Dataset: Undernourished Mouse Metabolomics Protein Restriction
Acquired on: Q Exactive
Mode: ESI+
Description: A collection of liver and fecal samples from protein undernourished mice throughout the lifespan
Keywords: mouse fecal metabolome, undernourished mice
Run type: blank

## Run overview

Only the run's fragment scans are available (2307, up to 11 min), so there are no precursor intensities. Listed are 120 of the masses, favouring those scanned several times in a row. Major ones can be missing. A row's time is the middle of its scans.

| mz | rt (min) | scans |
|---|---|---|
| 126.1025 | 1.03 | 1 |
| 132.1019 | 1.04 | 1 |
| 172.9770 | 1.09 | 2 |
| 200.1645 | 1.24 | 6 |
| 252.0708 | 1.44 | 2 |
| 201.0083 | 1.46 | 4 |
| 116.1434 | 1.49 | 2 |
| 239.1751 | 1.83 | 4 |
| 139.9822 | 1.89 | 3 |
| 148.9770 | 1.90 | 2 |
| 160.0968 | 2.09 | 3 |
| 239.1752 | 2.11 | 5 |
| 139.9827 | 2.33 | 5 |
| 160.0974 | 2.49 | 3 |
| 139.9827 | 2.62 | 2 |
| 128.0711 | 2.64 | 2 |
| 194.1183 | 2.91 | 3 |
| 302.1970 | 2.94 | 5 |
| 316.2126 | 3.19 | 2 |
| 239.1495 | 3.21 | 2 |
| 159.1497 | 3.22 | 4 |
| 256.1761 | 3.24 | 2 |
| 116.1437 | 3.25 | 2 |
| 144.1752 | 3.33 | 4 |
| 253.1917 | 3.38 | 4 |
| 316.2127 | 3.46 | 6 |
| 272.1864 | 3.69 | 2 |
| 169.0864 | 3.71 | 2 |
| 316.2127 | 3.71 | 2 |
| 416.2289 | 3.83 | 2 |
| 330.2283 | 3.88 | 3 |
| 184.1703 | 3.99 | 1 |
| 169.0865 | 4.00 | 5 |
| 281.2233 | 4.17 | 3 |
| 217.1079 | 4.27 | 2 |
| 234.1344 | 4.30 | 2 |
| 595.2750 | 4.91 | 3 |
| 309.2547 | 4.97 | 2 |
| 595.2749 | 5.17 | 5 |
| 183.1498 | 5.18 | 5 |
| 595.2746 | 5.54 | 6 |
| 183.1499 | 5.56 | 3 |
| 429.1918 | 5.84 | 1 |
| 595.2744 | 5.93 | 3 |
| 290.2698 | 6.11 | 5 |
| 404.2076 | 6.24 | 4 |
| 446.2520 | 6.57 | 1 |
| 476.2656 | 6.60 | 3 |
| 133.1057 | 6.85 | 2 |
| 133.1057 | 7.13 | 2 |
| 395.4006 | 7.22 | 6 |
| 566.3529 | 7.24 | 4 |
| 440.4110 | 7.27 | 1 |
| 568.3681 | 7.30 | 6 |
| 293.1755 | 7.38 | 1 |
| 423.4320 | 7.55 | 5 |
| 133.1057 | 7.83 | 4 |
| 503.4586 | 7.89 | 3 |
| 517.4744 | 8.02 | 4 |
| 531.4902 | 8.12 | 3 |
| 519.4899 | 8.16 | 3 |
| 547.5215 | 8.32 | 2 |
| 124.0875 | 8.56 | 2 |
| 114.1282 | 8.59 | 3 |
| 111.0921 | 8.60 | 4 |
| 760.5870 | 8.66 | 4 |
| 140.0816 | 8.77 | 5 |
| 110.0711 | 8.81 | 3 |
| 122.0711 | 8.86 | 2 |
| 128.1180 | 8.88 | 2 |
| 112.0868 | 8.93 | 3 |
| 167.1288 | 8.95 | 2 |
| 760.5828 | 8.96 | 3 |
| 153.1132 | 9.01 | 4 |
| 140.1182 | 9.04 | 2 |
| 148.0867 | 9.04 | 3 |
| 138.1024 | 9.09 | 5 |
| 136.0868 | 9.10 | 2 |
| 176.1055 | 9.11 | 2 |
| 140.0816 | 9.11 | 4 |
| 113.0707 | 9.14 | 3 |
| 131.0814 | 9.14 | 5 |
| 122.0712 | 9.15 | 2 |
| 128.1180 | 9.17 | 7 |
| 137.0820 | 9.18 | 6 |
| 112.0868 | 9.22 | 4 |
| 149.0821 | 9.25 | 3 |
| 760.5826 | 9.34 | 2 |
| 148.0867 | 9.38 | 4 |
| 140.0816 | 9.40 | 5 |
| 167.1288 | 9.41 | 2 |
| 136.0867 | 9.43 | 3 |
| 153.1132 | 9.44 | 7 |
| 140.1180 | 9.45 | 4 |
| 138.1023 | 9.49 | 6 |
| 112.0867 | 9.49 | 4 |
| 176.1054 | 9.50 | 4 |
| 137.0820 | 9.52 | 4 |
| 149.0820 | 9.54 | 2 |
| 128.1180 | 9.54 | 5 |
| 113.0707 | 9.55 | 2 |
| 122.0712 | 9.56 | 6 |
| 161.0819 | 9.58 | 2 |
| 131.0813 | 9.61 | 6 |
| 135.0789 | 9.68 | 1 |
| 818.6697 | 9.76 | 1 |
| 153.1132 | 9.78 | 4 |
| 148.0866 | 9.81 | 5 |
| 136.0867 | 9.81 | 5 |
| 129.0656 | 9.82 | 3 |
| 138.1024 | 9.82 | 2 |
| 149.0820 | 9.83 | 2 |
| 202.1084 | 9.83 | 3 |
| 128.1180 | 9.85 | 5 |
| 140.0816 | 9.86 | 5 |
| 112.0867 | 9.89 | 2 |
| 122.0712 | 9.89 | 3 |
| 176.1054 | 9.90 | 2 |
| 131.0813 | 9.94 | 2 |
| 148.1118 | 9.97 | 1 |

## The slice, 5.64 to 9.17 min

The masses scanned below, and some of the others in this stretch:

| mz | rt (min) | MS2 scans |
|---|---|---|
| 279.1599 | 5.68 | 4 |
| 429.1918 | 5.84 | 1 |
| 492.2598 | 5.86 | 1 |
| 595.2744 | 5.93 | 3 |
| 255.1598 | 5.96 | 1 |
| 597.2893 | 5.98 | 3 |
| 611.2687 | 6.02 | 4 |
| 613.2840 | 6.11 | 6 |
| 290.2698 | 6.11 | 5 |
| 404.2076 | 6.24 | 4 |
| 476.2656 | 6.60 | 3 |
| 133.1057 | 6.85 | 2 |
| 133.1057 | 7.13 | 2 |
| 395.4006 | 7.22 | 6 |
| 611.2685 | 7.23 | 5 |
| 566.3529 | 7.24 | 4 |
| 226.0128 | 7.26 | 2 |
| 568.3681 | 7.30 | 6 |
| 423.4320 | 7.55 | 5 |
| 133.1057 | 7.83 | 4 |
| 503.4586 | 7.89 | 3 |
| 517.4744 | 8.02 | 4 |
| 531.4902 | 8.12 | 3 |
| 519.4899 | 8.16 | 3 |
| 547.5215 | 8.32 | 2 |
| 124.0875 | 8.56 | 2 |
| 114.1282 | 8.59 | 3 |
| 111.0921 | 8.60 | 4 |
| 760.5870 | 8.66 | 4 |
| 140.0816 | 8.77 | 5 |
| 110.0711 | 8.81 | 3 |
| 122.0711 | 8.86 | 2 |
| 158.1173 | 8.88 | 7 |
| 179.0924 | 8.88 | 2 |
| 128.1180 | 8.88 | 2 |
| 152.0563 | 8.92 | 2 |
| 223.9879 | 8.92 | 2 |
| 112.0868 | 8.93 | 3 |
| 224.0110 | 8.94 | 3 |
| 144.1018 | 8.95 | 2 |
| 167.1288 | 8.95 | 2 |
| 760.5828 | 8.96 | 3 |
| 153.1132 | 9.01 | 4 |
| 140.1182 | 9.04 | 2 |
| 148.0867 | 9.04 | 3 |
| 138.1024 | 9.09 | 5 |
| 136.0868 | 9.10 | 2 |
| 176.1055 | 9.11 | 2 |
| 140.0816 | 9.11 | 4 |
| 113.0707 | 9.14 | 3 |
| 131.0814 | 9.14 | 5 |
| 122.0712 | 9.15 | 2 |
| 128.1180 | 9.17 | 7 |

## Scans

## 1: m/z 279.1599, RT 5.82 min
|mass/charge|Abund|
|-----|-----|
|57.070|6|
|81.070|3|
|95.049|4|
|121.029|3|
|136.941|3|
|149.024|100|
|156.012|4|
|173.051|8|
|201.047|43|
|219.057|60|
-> Tentatively Dibutyl phthalate, CCCCOC(=O)c1ccccc1C(=O)OCCCC or a related isomer (C16H22O4, [M+H]+).

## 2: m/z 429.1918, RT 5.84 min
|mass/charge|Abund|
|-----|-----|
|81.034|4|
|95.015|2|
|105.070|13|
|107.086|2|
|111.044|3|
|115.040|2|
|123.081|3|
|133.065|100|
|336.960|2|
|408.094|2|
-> Ion formula probably C24H29O7+. Confidence 0.88.
Peak formulas, by exact mass:
- 133.065 C9H9O+
- 105.070 C8H9+

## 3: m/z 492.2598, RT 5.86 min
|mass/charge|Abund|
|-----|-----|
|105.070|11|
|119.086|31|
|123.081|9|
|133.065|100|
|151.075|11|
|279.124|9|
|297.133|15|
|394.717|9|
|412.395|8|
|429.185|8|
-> Low-mass fragments fit 105.070 C8H9+. Formula candidates: C26H38NO8+, score 0.31; C24H39NNaO8+, score 0.11. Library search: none.

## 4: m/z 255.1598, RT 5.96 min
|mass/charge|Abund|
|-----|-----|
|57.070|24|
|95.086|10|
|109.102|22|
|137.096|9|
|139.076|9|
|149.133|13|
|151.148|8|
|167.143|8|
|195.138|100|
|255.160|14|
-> Ion C14H23O4+, likely [M+H]+ of C14H22O4; structure open. Confidence 0.89.
Peak formulas, by exact mass:
- 255.160 precursor
- 195.138 C12H19O2+
- 167.143 C11H19O+
- 151.148 C11H19+
- 149.133 C11H17+
- 139.076 C8H11O2+
- 137.096 C9H13O+
- 109.102 C8H13+
- 95.086 C7H11+
- 57.070 C4H9+

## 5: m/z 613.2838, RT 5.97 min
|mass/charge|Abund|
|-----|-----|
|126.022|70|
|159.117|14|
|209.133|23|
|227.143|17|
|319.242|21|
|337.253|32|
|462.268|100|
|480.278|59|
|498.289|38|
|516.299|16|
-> Tentatively 3-Sulfocholyltaurine, CC(CCC(=O)NCCS(=O)(=O)O)C1CCC2C3C(O)CC4CC(OS(=O)(=O)O)CCC4(C)C3CC(O)C12C or a related isomer (C26H45NO10S2, [M+NH4]+). Confidence 0.52. Class: Steroids and steroid derivatives.
Peak formulas, by exact mass:
- 516.299 C26H46NO7S+
- 498.289 C23H48NO6S2+
- 227.143 C16H19O+
- 159.117 C12H15+
- 126.022 C2H8NO3S+
Possible structures for C26H45NO10S2 [M+NH4]+ (probability):
- 0.26 3-Sulfocholyltaurine, CC(CCC(=O)NCCS(=O)(=O)O)C1CCC2C3C(O)CC4CC(OS(=O)(=O)O)CCC4(C)C3CC(O)C12C
- 0.16 CC(CCC(=O)NCCS(=O)(=O)O)C1CCC2C3C(OS(=O)(=O)O)CC4CC(O)CCC4(C)C3CC(O)C12C
- 0.58 not listed

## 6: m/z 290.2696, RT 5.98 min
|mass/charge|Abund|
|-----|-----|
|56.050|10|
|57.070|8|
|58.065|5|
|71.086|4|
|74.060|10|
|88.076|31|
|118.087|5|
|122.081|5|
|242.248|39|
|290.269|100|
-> Ion C16H36NO3+, likely [M+H]+ of C16H35NO3; structure open. Confidence 0.89. Class: Organonitrogen compounds.
Peak formulas, by exact mass:
- 290.269 precursor
- 242.248 C15H32NO+
- 122.081 C4H12NO3+
- 118.087 C5H12NO2+
- 88.076 C4H10NO+
- 74.060 C3H8NO+
- 71.086 C5H11+
- 58.065 C3H8N+
- 57.070 C4H9+
- 56.050 C3H6N+
Possible structures for C16H35NO3 [M+H]+ (probability):
- 0.49 N,N-bis(2-hydroxyethyl)dodecan-1-amine oxide, CCCCCCCCCCCC[N+]([O-])(CCO)CCO
- 0.51 not listed

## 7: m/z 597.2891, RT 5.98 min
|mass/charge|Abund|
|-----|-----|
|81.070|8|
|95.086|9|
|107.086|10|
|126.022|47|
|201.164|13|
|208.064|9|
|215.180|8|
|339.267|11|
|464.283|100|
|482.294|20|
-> [M+NH4]+ of C26H45NO9S2; probably Taurochenodeoxycholic acid 3-sulfate, CC(CCC(=O)NCCS(=O)(=O)O)C1CCC2C3C(O)CC4CC(OS(=O)(=O)O)CCC4(C)C3CCC12C or a near isomer. Confidence 0.88. Class: Steroids and steroid derivatives.
Peak formulas, by exact mass:
- 482.294 C23H48NO5S2+
- 215.180 C16H23+
- 208.064 C7H14NO4S+
- 201.164 C15H21+
- 126.022 C2H8NO3S+
- 107.086 C8H11+
- 95.086 C7H11+
- 81.070 C6H9+
Possible structures for C26H45NO9S2 [M+NH4]+ (probability):
- 0.37 Taurochenodeoxycholic acid 3-sulfate, CC(CCC(=O)NCCS(=O)(=O)O)C1CCC2C3C(O)CC4CC(OS(=O)(=O)O)CCC4(C)C3CCC12C
- 0.12 Taurochenodeoxycholic acid 7-sulfate, CC(CCC(=O)NCCS(=O)(=O)O)C1CCC2C3C(OS(=O)(=O)O)CC4CC(O)CCC4(C)C3CCC12C
- 0.09 taurodeoxycholic acid 3-sulfate, CC(CCC(=O)NCCS(=O)(=O)O)C1CCC2C3CCC4CC(OS(=O)(=O)O)CCC4(C)C3CC(O)C12C
- 0.42 not listed

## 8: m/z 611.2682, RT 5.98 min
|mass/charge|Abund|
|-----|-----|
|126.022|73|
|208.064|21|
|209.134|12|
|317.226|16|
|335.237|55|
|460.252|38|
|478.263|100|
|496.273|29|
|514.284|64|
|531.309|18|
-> Ion C26H47N2O10S2+, likely [M+NH4]+ of C26H43NO10S2; structure open. Confidence 0.85.
Peak formulas, by exact mass:
- 531.309 C26H47N2O7S+
- 514.284 C26H44NO7S+
- 496.273 C23H46NO6S2+
- 208.064 C7H14NO4S+
- 126.022 C2H8NO3S+
Possible structures for C26H43NO10S2 [M+NH4]+ (probability):
- 0.06 CC(CCC(=O)NCCS(=O)(=O)O)C1CCC2C3C(=O)CC4CC(OS(=O)(=O)O)CCC4(C)C3CC(O)C12C (in silico)
- 0.04 CC(CCC(=O)NCCS(=O)(=O)O)C1CCC2C3C(OS(=O)(=O)O)CC4CC(=O)CCC4(C)C3CC(O)C12C (in silico)
- 0.90 not listed

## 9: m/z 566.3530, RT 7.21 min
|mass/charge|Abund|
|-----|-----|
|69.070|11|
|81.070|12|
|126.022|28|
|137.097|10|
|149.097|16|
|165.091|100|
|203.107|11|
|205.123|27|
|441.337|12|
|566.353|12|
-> Ion formula probably C31H52NO6S+. This scan alone may not settle the call. Confidence 0.78.
Peak formulas, by exact mass:
- 566.353 precursor
- 205.123 C13H17O2+
- 203.107 C13H15O2+
- 165.091 C10H13O2+
- 149.097 C10H13O+
- 137.097 C9H13O+
- 126.022 C2H8NO3S+
- 81.070 C6H9+
- 69.070 C5H9+

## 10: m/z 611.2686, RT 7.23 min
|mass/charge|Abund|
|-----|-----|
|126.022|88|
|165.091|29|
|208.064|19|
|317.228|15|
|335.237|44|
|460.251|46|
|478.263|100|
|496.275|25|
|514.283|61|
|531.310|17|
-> Ion C26H47N2O10S2+, likely [M+NH4]+ of C26H43NO10S2; structure open. Confidence 0.84.
Peak formulas, by exact mass:
- 531.310 C26H47N2O7S+
- 514.283 C26H44NO7S+
- 496.275 C23H46NO6S2+
- 208.064 C7H14NO4S+
- 165.091 C10H13O2+
- 126.022 C2H8NO3S+
Possible structures for C26H43NO10S2 [M+NH4]+ (probability):
- 0.06 CC(CCC(=O)NCCS(=O)(=O)O)C1CCC2C3C(=O)CC4CC(OS(=O)(=O)O)CCC4(C)C3CC(O)C12C (in silico)
- 0.04 CC(CCC(=O)NCCS(=O)(=O)O)C1CCC2C3C(OS(=O)(=O)O)CC4CC(=O)CCC4(C)C3CC(O)C12C (in silico)
- 0.90 not listed

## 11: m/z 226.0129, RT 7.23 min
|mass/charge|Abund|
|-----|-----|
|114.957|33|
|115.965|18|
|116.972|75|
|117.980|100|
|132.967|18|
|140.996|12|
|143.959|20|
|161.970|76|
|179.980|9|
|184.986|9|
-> Likely inorganic or metal-containing ion. Confidence 0.80.

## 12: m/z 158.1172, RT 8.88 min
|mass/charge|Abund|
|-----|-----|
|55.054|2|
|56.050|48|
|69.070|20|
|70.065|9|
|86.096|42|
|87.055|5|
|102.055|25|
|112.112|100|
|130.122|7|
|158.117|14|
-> Ion C8H16NO2+, likely [M+H]+ of C8H15NO2; structure open. This scan alone may not settle the call. Confidence 0.76.
Peak formulas, by exact mass:
- 158.117 precursor
- 130.122 C7H16NO+
- 112.112 C7H14N+
- 102.055 C4H8NO2+
- 86.096 C5H12N+
- 70.065 C4H8N+
- 69.070 C5H9+
- 56.050 C3H6N+
Possible structures for C8H15NO2 [M+H]+ (probability):
- 0.10 2-(ethenylamino)-4-methylpentanoic acid, C=CNC(CC(C)C)C(=O)O
- 0.03 2-methyl-4-(2-methylpropyl)-1,3-oxazolidin-5-one, CC(C)CC1NC(C)OC1=O
- 0.87 not listed

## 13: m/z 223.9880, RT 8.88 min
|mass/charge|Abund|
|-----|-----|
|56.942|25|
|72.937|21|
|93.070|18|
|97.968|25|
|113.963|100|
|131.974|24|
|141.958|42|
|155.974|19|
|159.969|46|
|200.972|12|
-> Likely inorganic or metal-containing ion. Confidence 0.80.

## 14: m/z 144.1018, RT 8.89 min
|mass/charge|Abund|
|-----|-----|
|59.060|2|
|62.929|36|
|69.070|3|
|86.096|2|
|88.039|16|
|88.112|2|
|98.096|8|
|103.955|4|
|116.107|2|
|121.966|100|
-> Ion formula probably C7H14NO2+. Some main peaks are unassigned, so the spectrum may be mixed.

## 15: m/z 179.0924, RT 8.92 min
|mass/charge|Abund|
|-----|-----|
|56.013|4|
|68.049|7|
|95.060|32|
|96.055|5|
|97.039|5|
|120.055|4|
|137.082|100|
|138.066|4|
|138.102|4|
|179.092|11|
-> Ion formula probably C8H11N4O+. This scan alone may not settle the call. Confidence 0.64.
Peak formulas, by exact mass:
- 179.092 precursor
- 138.066 C6H8N3O+
- 137.082 C6H9N4+
- 120.055 C6H6N3+
- 97.039 C4H5N2O+
- 96.055 C4H6N3+
- 95.060 C5H7N2+
- 68.049 C4H6N+
- 56.013 C2H2NO+

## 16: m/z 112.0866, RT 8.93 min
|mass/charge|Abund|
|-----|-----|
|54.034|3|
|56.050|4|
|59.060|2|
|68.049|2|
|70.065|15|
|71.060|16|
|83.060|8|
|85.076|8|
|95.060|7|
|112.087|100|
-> The ion is C5H10N3+. This scan alone may not settle the call. Confidence 0.98.
Peak formulas, by exact mass:
- 112.087 precursor
- 95.060 C5H7N2+
- 85.076 C4H9N2+
- 83.060 C4H7N2+
- 71.060 C3H7N2+
- 70.065 C4H8N+
- 68.049 C4H6N+
- 59.060 C2H7N2+
- 56.050 C3H6N+
- 54.034 C3H4N+

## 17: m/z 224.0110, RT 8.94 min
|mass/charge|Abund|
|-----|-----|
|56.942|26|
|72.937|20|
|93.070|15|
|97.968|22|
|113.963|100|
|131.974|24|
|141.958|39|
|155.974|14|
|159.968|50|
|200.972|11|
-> Likely inorganic or metal-containing ion. Confidence 0.80.

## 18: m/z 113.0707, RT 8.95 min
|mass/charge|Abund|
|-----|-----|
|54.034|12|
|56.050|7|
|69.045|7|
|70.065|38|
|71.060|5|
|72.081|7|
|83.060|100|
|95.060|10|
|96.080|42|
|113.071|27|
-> Ion C5H9N2O+, likely [M+H]+ of C5H8N2O; structure open. Confidence 0.75.
Peak formulas, by exact mass:
- 113.071 precursor
- 95.060 C5H7N2+
- 83.060 C4H7N2+
- 71.060 C3H7N2+
- 70.065 C4H8N+
- 69.045 C3H5N2+
- 56.050 C3H6N+
- 54.034 C3H4N+

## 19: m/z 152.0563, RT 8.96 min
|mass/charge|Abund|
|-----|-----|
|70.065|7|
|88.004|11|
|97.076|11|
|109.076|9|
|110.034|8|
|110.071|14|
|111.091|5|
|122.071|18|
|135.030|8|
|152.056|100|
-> The ion is C5H6N5O+.

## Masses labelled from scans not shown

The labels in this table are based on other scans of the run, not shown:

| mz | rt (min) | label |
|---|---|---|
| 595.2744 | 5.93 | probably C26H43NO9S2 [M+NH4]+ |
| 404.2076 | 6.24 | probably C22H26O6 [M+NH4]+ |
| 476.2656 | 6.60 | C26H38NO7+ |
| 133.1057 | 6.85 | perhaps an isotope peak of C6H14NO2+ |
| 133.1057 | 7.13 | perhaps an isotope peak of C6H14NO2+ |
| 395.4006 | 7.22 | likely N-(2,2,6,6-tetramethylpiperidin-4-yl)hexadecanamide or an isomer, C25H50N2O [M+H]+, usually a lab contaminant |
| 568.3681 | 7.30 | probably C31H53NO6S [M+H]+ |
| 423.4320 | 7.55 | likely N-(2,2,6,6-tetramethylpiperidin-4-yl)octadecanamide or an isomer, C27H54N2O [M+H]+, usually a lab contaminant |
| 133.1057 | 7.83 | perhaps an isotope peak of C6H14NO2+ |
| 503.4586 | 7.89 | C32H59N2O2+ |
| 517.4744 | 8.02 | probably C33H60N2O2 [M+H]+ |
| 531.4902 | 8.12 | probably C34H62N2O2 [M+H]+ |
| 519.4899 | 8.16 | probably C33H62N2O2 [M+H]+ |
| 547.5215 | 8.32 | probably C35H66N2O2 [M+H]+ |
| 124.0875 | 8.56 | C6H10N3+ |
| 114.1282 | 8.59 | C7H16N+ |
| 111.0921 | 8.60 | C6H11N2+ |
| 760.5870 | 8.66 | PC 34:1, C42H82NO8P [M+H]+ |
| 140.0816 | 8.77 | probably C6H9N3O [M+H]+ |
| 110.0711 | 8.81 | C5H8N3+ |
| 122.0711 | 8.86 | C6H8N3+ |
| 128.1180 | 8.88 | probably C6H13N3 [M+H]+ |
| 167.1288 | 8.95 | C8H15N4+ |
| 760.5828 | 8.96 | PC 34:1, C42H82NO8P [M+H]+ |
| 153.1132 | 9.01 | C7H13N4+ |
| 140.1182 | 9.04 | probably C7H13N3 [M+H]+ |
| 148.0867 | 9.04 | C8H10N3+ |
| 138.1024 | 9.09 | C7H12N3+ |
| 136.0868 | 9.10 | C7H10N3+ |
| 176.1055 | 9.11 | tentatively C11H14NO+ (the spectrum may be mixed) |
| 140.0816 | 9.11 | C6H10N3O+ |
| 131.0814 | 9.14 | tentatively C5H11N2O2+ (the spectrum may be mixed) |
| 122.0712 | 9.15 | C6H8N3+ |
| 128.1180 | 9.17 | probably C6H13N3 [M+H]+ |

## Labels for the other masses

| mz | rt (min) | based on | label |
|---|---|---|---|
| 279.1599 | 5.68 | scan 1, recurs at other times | tentatively Dibutyl phthalate or an isomer, C16H22O4 [M+H]+, usually a lab contaminant (perhaps background, or a peak's tail) |
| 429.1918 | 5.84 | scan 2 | tentatively C24H29O7+ |
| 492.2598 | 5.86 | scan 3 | unknown |
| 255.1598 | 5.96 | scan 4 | probably C14H22O4 [M+H]+ |
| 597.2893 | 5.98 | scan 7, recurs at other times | likely Taurochenodeoxycholic acid 3-sulfate or an isomer, C26H45NO9S2 [M+NH4]+ (perhaps background, or a peak's tail) |
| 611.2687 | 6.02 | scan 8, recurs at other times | probably C26H43NO10S2 [M+NH4]+ (perhaps background, or a peak's tail) |
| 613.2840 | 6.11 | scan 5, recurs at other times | tentatively 3-Sulfocholyltaurine or an isomer, C26H45NO10S2 [M+NH4]+ (perhaps background, or a peak's tail) |
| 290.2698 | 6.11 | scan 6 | probably C16H35NO3 [M+H]+ |
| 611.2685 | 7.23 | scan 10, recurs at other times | probably C26H43NO10S2 [M+NH4]+ (perhaps background, or a peak's tail) |
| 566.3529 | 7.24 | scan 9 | tentatively C31H52NO6S+ |
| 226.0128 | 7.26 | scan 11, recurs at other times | probably an inorganic or metal-containing ion (perhaps background, or a peak's tail) |
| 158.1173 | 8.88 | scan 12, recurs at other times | probably C8H15NO2 [M+H]+ (perhaps background, or a peak's tail) |
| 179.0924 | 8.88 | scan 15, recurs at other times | tentatively C8H11N4O+ (perhaps background, or a peak's tail) |
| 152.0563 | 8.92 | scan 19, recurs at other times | probably C5H6N5O+ (perhaps background, or a peak's tail) |
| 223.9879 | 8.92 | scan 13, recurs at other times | probably an inorganic or metal-containing ion (perhaps background, or a peak's tail) |
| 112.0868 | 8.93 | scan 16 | probably C5H10N3+ |
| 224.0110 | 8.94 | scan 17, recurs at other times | probably an inorganic or metal-containing ion (perhaps background, or a peak's tail) |
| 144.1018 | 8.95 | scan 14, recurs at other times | tentatively C7H14NO2+ (the spectrum may be mixed) (perhaps background, or a peak's tail) |
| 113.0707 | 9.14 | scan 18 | probably C5H8N2O [M+H]+ |